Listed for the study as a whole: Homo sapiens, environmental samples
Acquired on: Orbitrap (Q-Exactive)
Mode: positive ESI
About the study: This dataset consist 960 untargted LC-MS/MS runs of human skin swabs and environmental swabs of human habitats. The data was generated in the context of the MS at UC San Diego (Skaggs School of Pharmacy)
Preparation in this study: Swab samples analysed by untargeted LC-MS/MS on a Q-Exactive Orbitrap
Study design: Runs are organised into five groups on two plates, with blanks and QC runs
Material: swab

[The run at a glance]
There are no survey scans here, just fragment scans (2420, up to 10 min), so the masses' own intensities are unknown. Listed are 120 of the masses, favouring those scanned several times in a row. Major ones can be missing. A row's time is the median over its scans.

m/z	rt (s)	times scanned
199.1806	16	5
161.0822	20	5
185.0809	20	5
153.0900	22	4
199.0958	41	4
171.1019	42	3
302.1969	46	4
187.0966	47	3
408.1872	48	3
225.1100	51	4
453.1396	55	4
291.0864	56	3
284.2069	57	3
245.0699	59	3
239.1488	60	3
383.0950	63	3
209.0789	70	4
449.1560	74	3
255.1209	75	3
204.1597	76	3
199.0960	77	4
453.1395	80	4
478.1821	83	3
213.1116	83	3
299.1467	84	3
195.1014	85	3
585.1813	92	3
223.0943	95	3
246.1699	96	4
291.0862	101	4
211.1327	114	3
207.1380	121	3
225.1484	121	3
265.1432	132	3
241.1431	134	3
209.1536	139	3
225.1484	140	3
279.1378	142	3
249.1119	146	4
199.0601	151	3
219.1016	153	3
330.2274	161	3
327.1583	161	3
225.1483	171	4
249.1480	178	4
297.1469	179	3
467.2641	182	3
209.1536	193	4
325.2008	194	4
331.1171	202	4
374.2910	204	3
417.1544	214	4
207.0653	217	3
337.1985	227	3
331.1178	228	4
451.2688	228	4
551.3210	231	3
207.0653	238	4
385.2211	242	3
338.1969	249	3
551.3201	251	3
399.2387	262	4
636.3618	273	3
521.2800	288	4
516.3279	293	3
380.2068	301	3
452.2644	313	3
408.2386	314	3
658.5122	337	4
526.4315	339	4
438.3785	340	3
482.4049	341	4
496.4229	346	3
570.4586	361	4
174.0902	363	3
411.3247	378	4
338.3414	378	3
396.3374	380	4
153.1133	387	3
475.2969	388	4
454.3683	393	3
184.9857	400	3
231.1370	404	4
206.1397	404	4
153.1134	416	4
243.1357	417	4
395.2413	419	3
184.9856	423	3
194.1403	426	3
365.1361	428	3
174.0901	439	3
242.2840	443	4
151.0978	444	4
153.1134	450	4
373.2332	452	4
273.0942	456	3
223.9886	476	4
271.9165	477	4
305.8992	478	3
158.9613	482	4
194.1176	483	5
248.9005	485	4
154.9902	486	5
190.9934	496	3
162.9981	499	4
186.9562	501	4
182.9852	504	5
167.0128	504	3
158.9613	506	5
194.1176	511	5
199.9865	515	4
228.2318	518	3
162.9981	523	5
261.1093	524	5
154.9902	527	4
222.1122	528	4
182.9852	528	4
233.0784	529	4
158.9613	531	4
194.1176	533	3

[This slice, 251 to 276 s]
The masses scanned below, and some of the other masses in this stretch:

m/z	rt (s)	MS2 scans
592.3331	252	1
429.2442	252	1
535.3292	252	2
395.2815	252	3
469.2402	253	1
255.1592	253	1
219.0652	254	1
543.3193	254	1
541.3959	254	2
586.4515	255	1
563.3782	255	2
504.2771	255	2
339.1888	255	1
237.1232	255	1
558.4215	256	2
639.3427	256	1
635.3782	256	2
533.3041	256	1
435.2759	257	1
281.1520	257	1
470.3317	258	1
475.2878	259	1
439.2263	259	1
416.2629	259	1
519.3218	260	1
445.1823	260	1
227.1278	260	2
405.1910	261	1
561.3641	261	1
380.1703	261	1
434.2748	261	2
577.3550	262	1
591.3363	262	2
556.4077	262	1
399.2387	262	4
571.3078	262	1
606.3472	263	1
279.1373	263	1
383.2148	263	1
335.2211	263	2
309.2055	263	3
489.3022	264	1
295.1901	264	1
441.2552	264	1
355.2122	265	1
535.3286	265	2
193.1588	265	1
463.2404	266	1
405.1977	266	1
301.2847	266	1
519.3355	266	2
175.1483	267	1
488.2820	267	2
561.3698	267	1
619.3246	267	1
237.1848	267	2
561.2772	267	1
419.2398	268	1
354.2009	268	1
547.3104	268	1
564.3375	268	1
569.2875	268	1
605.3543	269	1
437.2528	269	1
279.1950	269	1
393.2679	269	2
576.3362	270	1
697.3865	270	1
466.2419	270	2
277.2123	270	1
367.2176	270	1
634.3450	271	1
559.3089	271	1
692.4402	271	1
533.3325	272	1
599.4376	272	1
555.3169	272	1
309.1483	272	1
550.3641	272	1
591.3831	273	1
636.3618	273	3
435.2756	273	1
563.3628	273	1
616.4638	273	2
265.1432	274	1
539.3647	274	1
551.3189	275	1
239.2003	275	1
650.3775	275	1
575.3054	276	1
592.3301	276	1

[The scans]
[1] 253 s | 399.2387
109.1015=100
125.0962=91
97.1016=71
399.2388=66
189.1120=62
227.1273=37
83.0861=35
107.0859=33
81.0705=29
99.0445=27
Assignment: Likely formula C21H34O7 ([M+H]+, ion C21H35O7+).
Fragment ions:
  m/z 399.2388 C21H35O7+ (precursor)
  m/z 227.1273 C12H19O4+
  m/z 189.1120 C9H17O4+
  m/z 109.1015 C8H13+
  m/z 107.0859 C8H11+
  m/z 99.0445 C5H7O2+
  m/z 97.1016 C7H13+
  m/z 83.0861 C6H11+
  m/z 81.0705 C6H9+

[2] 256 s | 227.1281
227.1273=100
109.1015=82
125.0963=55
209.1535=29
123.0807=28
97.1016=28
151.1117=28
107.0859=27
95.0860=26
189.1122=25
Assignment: Likely formula C12H18O4 ([M+H]+, ion C12H19O4+).
Fragment ions:
  m/z 227.1273 C12H19O4+ (precursor)
  m/z 189.1122 C9H17O4+ (C3H2 lost)
  m/z 151.1117 C10H15O+ (C2H4O3 lost)
  m/z 109.1015 C8H13+
  m/z 107.0859 C8H11+
  m/z 97.1016 C7H13+
  m/z 95.0860 C7H11+

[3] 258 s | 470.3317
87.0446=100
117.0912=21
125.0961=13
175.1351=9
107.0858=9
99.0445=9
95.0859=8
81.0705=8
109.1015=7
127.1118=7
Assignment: Likely formula C22H44O9 ([M+NH4]+, ion C22H48NO9+). A better scan would help confirm this.
Fragment ions:
  m/z 127.1118 C8H15O+
  m/z 117.0912 C6H13O2+
  m/z 109.1015 C8H13+
  m/z 107.0858 C8H11+
  m/z 99.0445 C5H7O2+
  m/z 95.0859 C7H11+
  m/z 87.0446 C4H7O2+
  m/z 81.0705 C6H9+

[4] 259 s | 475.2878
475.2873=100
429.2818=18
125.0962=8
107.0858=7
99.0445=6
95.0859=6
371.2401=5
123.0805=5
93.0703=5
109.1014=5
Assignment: Comes out with scan 3, and together they fit one molecule, C22H44O9, as [M+NH4]+ there and [M+Na]+ here. So this ion is probably C22H44NaO9+.
Fragment ions:
  m/z 475.2873 C22H44NaO9+ (precursor)
  m/z 429.2818 C21H42NaO7+ (CH2O2 lost)
  m/z 371.2401 C18H36NaO6+
  m/z 109.1014 C8H13+
  m/z 107.0858 C8H11+
  m/z 99.0445 C5H7O2+
  m/z 95.0859 C7H11+
  m/z 93.0703 C7H9+

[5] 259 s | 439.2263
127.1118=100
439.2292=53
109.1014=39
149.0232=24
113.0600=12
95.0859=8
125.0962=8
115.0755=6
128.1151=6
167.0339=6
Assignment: Candidate ion formulas, none certain: C30H31O3+ 0.61; C22H35N2O5S+ 0.11. Under C30H31O3+: fragment formulas: 149.0232 C8H5O3+, 127.1118 C8H15O+, 115.0755 C6H11O2+, 113.0600 C6H9O2+, 109.1014 C8H13+, 95.0859 C7H11+.

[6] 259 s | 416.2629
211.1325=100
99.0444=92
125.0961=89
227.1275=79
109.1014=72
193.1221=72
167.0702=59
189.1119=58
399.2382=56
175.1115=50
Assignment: Likely formula C21H34O7 ([M+NH4]+, ion C21H38NO7+).
Fragment ions:
  m/z 399.2382 C21H35O7+ (NH3 lost)
  m/z 227.1275 C12H19O4+
  m/z 211.1325 C12H19O3+
  m/z 193.1221 C12H17O2+
  m/z 189.1119 C9H17O4+
  m/z 175.1115 C12H15O+
  m/z 167.0702 C9H11O3+
  m/z 109.1014 C8H13+
  m/z 99.0444 C5H7O2+

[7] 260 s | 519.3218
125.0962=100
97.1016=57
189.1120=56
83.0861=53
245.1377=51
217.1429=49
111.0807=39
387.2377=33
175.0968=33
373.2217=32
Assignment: Fragments with one fitting formula: 111.0807 C7H11O+, 97.1016 C7H13+, 83.0861 C6H11+. Candidate ion formulas, none certain: C24H47N4O6S+ 0.19; C25H48N2O7P+ 0.09.

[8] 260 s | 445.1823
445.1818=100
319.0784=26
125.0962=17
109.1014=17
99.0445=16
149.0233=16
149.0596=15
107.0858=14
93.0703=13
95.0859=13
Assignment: Tentative composition C22H30NaO8+.
Fragment ions:
  m/z 445.1818 C22H30NaO8+ (precursor)
  m/z 319.0784 C14H16NaO7+
  m/z 149.0596 C9H9O2+
  m/z 149.0233 C8H5O3+
  m/z 109.1014 C8H13+
  m/z 107.0858 C8H11+
  m/z 99.0445 C5H7O2+
  m/z 95.0859 C7H11+
  m/z 93.0703 C7H9+

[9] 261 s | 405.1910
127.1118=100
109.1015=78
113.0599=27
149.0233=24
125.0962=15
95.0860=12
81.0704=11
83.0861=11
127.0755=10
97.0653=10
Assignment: Candidate ion formulas, none certain: C22H29O7+ 0.77. Top candidate: [M+H]+ of C22H28O7. Under C22H29O7+: fragment formulas: 149.0233 C8H5O3+, 127.1118 C8H15O+, 127.0755 C7H11O2+, 113.0599 C6H9O2+, 109.1015 C8H13+, 97.0653 C6H9O+, 95.0860 C7H11+, 83.0861 C6H11+, 81.0704 C6H9+.

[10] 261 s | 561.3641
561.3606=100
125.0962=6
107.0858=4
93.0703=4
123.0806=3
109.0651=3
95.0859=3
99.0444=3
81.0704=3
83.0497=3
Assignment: Candidate ion formulas, none certain: C29H53O10+ 0.74; C30H49N4O6+ 0.09. Top candidate: [M+H]+ of C29H52O10. Under C29H53O10+: fragments: 109.0651 C7H9O+, 107.0858 C8H11+, 99.0444 C5H7O2+, 95.0859 C7H11+, 93.0703 C7H9+, 83.0497 C5H7O+, 81.0704 C6H9+.

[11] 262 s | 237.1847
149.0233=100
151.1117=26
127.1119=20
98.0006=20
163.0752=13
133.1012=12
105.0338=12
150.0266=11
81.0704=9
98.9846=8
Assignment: Likely formula C15H24O2 ([M+H]+, ion C15H25O2+). Some main peaks are unassigned, so the spectrum may be mixed.

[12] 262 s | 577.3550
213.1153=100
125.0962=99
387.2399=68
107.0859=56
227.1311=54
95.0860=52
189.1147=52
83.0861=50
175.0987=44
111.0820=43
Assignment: Tentative composition C40H46N2Na+. Another ion of the same compound would help confirm this. Some main peaks are unassigned, so the spectrum may be mixed.

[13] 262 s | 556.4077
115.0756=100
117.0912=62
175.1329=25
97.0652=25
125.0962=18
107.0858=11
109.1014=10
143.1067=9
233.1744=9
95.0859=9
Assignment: Likely formula C27H54O10 ([M+NH4]+, ion C27H58NO10+). A better scan would help confirm this.
Fragment ions:
  m/z 233.1744 C12H25O4+
  m/z 175.1329 C9H19O3+
  m/z 143.1067 C8H15O2+
  m/z 117.0912 C6H13O2+
  m/z 115.0756 C6H11O2+
  m/z 109.1014 C8H13+
  m/z 107.0858 C8H11+
  m/z 97.0652 C6H9O+
  m/z 95.0859 C7H11+

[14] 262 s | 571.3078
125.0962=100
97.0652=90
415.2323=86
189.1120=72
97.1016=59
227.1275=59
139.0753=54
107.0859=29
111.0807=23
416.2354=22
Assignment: Tentative composition C29H47O11+. A better scan would help confirm this.
Fragment ions:
  m/z 415.2323 C21H35O8+
  m/z 227.1275 C12H19O4+
  m/z 189.1120 C9H17O4+
  m/z 139.0753 C8H11O2+
  m/z 111.0807 C7H11O+
  m/z 107.0859 C8H11+
  m/z 97.1016 C7H13+
  m/z 97.0652 C6H9O+

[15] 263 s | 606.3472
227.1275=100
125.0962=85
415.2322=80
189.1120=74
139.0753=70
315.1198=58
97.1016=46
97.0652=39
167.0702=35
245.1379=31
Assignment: Tentative composition C29H52NO12+.
Fragment ions:
  m/z 415.2322 C21H35O8+
  m/z 245.1379 C12H21O5+
  m/z 227.1275 C12H19O4+
  m/z 189.1120 C9H17O4+
  m/z 167.0702 C9H11O3+
  m/z 139.0753 C8H11O2+
  m/z 97.1016 C7H13+
  m/z 97.0652 C6H9O+

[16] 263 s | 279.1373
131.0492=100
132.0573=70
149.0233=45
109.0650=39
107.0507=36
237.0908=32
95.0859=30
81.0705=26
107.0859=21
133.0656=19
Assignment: Precursor loses C3H6 to 237.0908. Fragments with one fitting formula: 109.0650 C7H9O+, 107.0859 C8H11+, 95.0859 C7H11+, 81.0705 C6H9+. Candidate ion formulas, none certain: C11H23N2O4S+ 0.24.

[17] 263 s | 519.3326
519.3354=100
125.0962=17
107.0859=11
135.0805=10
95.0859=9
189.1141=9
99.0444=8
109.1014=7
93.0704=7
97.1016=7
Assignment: Candidate ion formulas, none certain: C30H47O7+ 0.87; C31H43N4O3+ 0.10. Top candidate: [M+H]+ of C30H46O7. Under C30H47O7+: assigned ions: 109.1014 C8H13+, 107.0859 C8H11+, 99.0444 C5H7O2+, 97.1016 C7H13+, 95.0859 C7H11+, 93.0704 C7H9+.

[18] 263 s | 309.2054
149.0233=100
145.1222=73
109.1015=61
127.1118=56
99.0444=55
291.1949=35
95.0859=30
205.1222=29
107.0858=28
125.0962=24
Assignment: Tentative composition C18H29O4+.
Fragment ions:
  m/z 291.1949 C18H27O3+ (H2O lost)
  m/z 205.1222 C13H17O2+
  m/z 149.0233 C8H5O3+
  m/z 145.1222 C8H17O2+
  m/z 127.1118 C8H15O+
  m/z 109.1015 C8H13+
  m/z 107.0858 C8H11+
  m/z 99.0444 C5H7O2+
  m/z 95.0859 C7H11+

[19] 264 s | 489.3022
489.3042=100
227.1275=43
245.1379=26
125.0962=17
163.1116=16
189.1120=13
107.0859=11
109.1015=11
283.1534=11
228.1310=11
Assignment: Tentative composition C23H46NaO9+. Another ion of the same compound would help confirm this.
Fragment ions:
  m/z 489.3042 C23H46NaO9+ (precursor)
  m/z 245.1379 C12H21O5+
  m/z 227.1275 C12H19O4+
  m/z 189.1120 C9H17O4+
  m/z 163.1116 C11H15O+
  m/z 109.1015 C8H13+
  m/z 107.0859 C8H11+

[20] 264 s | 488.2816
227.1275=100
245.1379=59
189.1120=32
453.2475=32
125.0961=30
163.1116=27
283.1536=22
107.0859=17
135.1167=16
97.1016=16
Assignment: Fragments with one fitting formula: 135.1167 C10H15+, 107.0859 C8H11+, 97.1016 C7H13+.

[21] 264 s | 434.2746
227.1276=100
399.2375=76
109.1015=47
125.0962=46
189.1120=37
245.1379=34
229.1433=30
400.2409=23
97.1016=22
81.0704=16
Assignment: Likely formula C21H36O8 ([M+NH4]+, ion C21H40NO8+).
Fragment ions:
  m/z 399.2375 C21H35O7+ (H2O + NH3 lost)
  m/z 245.1379 C12H21O5+
  m/z 229.1433 C12H21O4+
  m/z 227.1276 C12H19O4+
  m/z 189.1120 C9H17O4+
  m/z 109.1015 C8H13+
  m/z 97.1016 C7H13+
  m/z 81.0704 C6H9+

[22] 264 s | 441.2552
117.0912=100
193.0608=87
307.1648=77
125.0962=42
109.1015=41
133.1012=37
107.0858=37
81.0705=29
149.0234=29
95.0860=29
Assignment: Fragments with one fitting formula: 117.0912 C6H13O2+, 109.1015 C8H13+, 107.0858 C8H11+, 95.0860 C7H11+, 81.0705 C6H9+.

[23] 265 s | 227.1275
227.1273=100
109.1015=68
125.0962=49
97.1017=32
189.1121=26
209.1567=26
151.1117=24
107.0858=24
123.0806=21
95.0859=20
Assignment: The ion is C12H19O4+.
Fragment ions:
  m/z 227.1273 C12H19O4+ (precursor)
  m/z 189.1121 C9H17O4+ (C3H2 lost)
  m/z 151.1117 C10H15O+ (C2H4O3 lost)
  m/z 109.1015 C8H13+
  m/z 107.0858 C8H11+
  m/z 97.1017 C7H13+
  m/z 95.0859 C7H11+

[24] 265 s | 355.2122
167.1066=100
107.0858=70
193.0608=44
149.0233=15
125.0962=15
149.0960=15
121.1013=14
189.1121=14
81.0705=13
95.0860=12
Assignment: Tentative composition C19H31O6+.
Fragment ions:
  m/z 189.1121 C9H17O4+
  m/z 167.1066 C10H15O2+
  m/z 149.0233 C8H5O3+
  m/z 107.0858 C8H11+
  m/z 95.0860 C7H11+
  m/z 81.0705 C6H9+

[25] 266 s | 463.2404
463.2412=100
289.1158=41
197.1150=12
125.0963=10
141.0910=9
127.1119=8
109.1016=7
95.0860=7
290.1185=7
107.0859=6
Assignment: Fragments with one fitting formula: 141.0910 C8H13O2+, 127.1119 C8H15O+, 109.1016 C8H13+, 107.0859 C8H11+, 95.0860 C7H11+. Candidate ion formulas, none certain: C19H35N4O9+ 0.09.

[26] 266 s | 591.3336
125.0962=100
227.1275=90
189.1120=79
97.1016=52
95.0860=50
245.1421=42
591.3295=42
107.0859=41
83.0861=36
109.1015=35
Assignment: Fragments with one fitting formula: 109.1015 C8H13+, 107.0859 C8H11+, 97.1016 C7H13+, 95.0860 C7H11+, 83.0861 C6H11+.

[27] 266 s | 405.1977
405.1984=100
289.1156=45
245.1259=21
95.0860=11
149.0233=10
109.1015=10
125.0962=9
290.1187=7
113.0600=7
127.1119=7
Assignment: Fragments with one fitting formula: 127.1119 C8H15O+, 113.0600 C6H9O2+, 109.1015 C8H13+, 95.0860 C7H11+.

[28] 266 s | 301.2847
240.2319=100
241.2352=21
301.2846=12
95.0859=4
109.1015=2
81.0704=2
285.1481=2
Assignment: Likely lauramidopropyl dimethylamine oxide, CCCCCCCCCCCC(=O)NCCC[N+](C)(C)[O-] or a close isomer (C17H36N2O2, [M+H]+).
Fragment ions:
  m/z 301.2846 C17H37N2O2+ (precursor)
  m/z 240.2319 C15H30NO+ (C2H7NO lost)

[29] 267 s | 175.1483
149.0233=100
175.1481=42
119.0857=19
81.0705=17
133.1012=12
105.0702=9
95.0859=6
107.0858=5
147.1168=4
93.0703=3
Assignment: The ion is C13H19+. Another ion of the same compound would help confirm this. Some main peaks are unassigned, so the spectrum may be mixed.

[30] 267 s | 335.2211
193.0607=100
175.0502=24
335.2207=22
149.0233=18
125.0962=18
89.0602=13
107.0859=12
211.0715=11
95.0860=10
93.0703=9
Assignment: Likely formula C20H30O4 ([M+H]+, ion C20H31O4+). Some main peaks are unassigned, so the spectrum may be mixed.

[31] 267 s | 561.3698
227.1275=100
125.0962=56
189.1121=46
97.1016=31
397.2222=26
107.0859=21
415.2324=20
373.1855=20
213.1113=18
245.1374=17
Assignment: Fragments with one fitting formula: 107.0859 C8H11+, 97.1016 C7H13+.

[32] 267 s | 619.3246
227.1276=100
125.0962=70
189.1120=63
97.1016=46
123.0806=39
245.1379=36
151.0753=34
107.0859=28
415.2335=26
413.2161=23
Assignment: Fragments with one fitting formula: 107.0859 C8H11+, 97.1016 C7H13+. Candidate ion formulas, none certain: C37H47O8+ 0.19.

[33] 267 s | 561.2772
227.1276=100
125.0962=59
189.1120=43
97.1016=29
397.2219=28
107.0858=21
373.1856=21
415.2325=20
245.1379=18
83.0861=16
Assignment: Fragments with one fitting formula: 107.0858 C8H11+, 97.1016 C7H13+, 83.0861 C6H11+. Candidate ion formulas, none certain: C24H41N4O11+ 0.09.

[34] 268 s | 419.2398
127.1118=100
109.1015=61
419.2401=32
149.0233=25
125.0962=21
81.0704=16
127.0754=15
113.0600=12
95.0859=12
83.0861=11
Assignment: Tentative composition C24H35O6+.
Fragment ions:
  m/z 419.2401 C24H35O6+ (precursor)
  m/z 149.0233 C8H5O3+
  m/z 127.1118 C8H15O+
  m/z 127.0754 C7H11O2+
  m/z 113.0600 C6H9O2+
  m/z 109.1015 C8H13+
  m/z 95.0859 C7H11+
  m/z 83.0861 C6H11+
  m/z 81.0704 C6H9+

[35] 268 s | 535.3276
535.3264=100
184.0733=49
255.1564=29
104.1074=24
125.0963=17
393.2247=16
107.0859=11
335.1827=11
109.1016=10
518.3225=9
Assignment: Fragments with one fitting formula: 109.1016 C8H13+, 107.0859 C8H11+, 104.1074 C5H14NO+. Possible markers: 104.1074 (choline).

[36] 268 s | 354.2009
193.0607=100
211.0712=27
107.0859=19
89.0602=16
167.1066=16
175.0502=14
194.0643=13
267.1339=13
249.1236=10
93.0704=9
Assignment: Fragments with one fitting formula: 107.0859 C8H11+, 93.0704 C7H9+, 89.0602 C4H9O2+. Possible markers: 89.0602 (polyethylene glycol unit).

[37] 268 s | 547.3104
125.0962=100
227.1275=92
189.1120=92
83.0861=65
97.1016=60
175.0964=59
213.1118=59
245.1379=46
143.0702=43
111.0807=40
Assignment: Tentative composition C27H47O11+.
Fragment ions:
  m/z 245.1379 C12H21O5+
  m/z 227.1275 C12H19O4+
  m/z 213.1118 C11H17O4+
  m/z 189.1120 C9H17O4+
  m/z 175.0964 C8H15O4+
  m/z 143.0702 C7H11O3+
  m/z 111.0807 C7H11O+
  m/z 97.1016 C7H13+
  m/z 83.0861 C6H11+

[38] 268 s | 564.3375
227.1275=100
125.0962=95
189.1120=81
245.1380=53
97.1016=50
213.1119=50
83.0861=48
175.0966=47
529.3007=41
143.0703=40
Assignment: Tentative composition C27H50NO11+.
Fragment ions:
  m/z 529.3007 C27H45O10+ (H2O + NH3 lost)
  m/z 245.1380 C12H21O5+
  m/z 227.1275 C12H19O4+
  m/z 213.1119 C11H17O4+
  m/z 189.1120 C9H17O4+
  m/z 175.0966 C8H15O4+
  m/z 143.0703 C7H11O3+
  m/z 97.1016 C7H13+
  m/z 83.0861 C6H11+

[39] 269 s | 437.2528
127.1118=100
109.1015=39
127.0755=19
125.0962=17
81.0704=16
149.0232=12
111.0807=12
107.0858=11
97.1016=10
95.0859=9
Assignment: Tentative composition C24H37O7+. Another ion of the same compound would help confirm this.
Fragment ions:
  m/z 149.0232 C8H5O3+
  m/z 127.1118 C8H15O+
  m/z 127.0755 C7H11O2+
  m/z 111.0807 C7H11O+
  m/z 109.1015 C8H13+
  m/z 107.0858 C8H11+
  m/z 97.1016 C7H13+
  m/z 95.0859 C7H11+
  m/z 81.0704 C6H9+

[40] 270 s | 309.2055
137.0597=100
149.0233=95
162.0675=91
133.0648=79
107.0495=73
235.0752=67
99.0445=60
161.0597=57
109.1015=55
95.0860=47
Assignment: Tentative composition C18H29O4+.
Fragment ions:
  m/z 162.0675 C10H10O2+•
  m/z 161.0597 C10H9O2+
  m/z 149.0233 C8H5O3+
  m/z 137.0597 C8H9O2+
  m/z 133.0648 C9H9O+
  m/z 109.1015 C8H13+
  m/z 107.0495 C7H7O+
  m/z 99.0445 C5H7O2+
  m/z 95.0860 C7H11+

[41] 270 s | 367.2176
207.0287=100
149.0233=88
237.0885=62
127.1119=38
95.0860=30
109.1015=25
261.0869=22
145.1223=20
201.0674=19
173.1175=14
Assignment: Fragments with one fitting formula: 145.1223 C8H17O2+, 127.1119 C8H15O+, 109.1015 C8H13+, 95.0860 C7H11+.

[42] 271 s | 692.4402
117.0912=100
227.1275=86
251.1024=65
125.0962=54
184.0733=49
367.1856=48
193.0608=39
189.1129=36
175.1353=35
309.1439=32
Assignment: Fragments with one fitting formula: 117.0912 C6H13O2+.

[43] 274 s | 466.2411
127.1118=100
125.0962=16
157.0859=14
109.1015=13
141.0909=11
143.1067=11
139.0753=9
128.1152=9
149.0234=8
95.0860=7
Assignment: Tentative composition C24H36NO8+. A better scan would help confirm this.
Fragment ions:
  m/z 157.0859 C8H13O3+
  m/z 149.0234 C8H5O3+
  m/z 143.1067 C8H15O2+
  m/z 141.0909 C8H13O2+
  m/z 139.0753 C8H11O2+
  m/z 127.1118 C8H15O+
  m/z 109.1015 C8H13+
  m/z 95.0860 C7H11+

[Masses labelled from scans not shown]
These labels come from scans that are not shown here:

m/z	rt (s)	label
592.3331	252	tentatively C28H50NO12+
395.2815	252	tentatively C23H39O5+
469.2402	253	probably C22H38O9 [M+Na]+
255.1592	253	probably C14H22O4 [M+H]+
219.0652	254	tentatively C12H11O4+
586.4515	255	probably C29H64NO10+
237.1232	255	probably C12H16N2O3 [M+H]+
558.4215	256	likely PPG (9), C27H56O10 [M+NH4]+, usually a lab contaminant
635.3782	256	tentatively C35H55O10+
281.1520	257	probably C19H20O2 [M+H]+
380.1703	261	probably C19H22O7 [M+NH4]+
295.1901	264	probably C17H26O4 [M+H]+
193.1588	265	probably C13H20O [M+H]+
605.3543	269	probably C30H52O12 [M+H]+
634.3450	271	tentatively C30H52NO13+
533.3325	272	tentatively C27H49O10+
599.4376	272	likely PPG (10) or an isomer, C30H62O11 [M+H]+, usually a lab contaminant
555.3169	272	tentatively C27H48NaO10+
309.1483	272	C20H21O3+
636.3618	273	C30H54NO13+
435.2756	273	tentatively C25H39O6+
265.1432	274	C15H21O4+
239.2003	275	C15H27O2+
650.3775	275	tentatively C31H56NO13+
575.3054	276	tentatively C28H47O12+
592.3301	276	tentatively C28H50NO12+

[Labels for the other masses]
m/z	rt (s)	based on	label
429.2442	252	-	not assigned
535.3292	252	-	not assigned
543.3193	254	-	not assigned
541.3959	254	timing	probably [M+H]+ of the molecule that gives 558.4215 (likely PPG (9)), usually a lab contaminant
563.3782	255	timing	probably [M+Na]+ of the molecule that gives 558.4215 (likely PPG (9)), usually a lab contaminant
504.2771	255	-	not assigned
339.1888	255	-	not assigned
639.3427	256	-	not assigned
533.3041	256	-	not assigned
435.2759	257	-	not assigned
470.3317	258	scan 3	probably C22H44O9 [M+NH4]+
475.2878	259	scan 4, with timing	probably [M+Na]+ of the molecule that gives 470.3317 (C22H44O9)
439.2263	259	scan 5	not assigned
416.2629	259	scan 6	probably C21H34O7 [M+NH4]+
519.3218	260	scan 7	not assigned
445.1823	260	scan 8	tentatively C22H30NaO8+
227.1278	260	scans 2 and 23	probably C12H18O4 [M+H]+
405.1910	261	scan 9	not assigned
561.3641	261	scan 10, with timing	probably [M+Na]+ of the molecule that gives 556.4077 (C27H54O10)
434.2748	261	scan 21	probably C21H36O8 [M+NH4]+
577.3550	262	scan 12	tentatively C40H46N2Na+ (the spectrum may be mixed)
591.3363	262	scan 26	not assigned
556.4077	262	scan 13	probably C27H54O10 [M+NH4]+
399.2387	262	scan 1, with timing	probably [M+H-H2O]+ of the molecule that gives 434.2748 (C21H36O8)
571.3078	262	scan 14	tentatively C29H47O11+
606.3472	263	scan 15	tentatively C29H52NO12+
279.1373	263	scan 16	not assigned
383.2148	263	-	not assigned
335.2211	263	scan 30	probably C20H30O4 [M+H]+ (the spectrum may be mixed)
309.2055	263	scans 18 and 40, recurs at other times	tentatively C18H29O4+ (perhaps background, or a peak's tail)
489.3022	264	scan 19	tentatively C23H46NaO9+
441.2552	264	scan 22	not assigned
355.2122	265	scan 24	tentatively C19H31O6+
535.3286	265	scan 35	not assigned
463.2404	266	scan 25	not assigned
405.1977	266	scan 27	not assigned
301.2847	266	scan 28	likely lauramidopropyl dimethylamine oxide or an isomer, C17H36N2O2 [M+H]+, usually a lab contaminant
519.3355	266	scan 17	not assigned
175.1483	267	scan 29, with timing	probably [M+H-H2O]+ of the molecule that gives 193.1588 (C13H20O)
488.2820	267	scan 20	not assigned
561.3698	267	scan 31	not assigned
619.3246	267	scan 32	not assigned
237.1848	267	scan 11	probably C15H24O2 [M+H]+ (the spectrum may be mixed)
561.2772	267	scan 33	not assigned
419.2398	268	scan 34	tentatively C24H35O6+
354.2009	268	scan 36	not assigned
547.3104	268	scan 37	tentatively C27H47O11+
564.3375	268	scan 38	tentatively C27H50NO11+
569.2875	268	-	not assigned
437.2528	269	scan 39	tentatively C24H37O7+
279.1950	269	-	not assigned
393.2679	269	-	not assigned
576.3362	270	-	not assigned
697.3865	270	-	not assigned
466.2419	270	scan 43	tentatively C24H36NO8+
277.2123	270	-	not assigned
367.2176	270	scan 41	not assigned
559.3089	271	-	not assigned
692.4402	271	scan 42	not assigned
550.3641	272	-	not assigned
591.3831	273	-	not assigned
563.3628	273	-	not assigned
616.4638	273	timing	probably [M+NH4]+ of the molecule that gives 599.4376 (likely PPG (10) or an isomer), usually a lab contaminant
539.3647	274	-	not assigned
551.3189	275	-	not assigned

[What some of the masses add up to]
- At 256 s, 3 masses probably come from one molecule, likely PPG (9) (C27H56O10), usually a lab contaminant: 558.4215 [M+NH4]+, 541.3959 [M+H]+ and 563.3782 [M+Na]+.
- At 258 s, 2 masses probably come from one molecule, C22H44O9: 470.3317 [M+NH4]+ and 475.2878 [M+Na]+.
- At 261 s, 2 masses probably come from one molecule, C21H36O8: 434.2748 [M+NH4]+ and 399.2387 [M+H-H2O]+.
- At 262 s, 2 masses probably come from one molecule, C27H54O10: 556.4077 [M+NH4]+ and 561.3641 [M+Na]+.
- At 265 s, 2 masses probably come from one molecule, C13H20O: 193.1588 [M+H]+ and 175.1483 [M+H-H2O]+.
- At 272 s, 2 masses probably come from one molecule, likely PPG (10) or an isomer (C30H62O11), usually a lab contaminant: 599.4376 [M+H]+ and 616.4638 [M+NH4]+.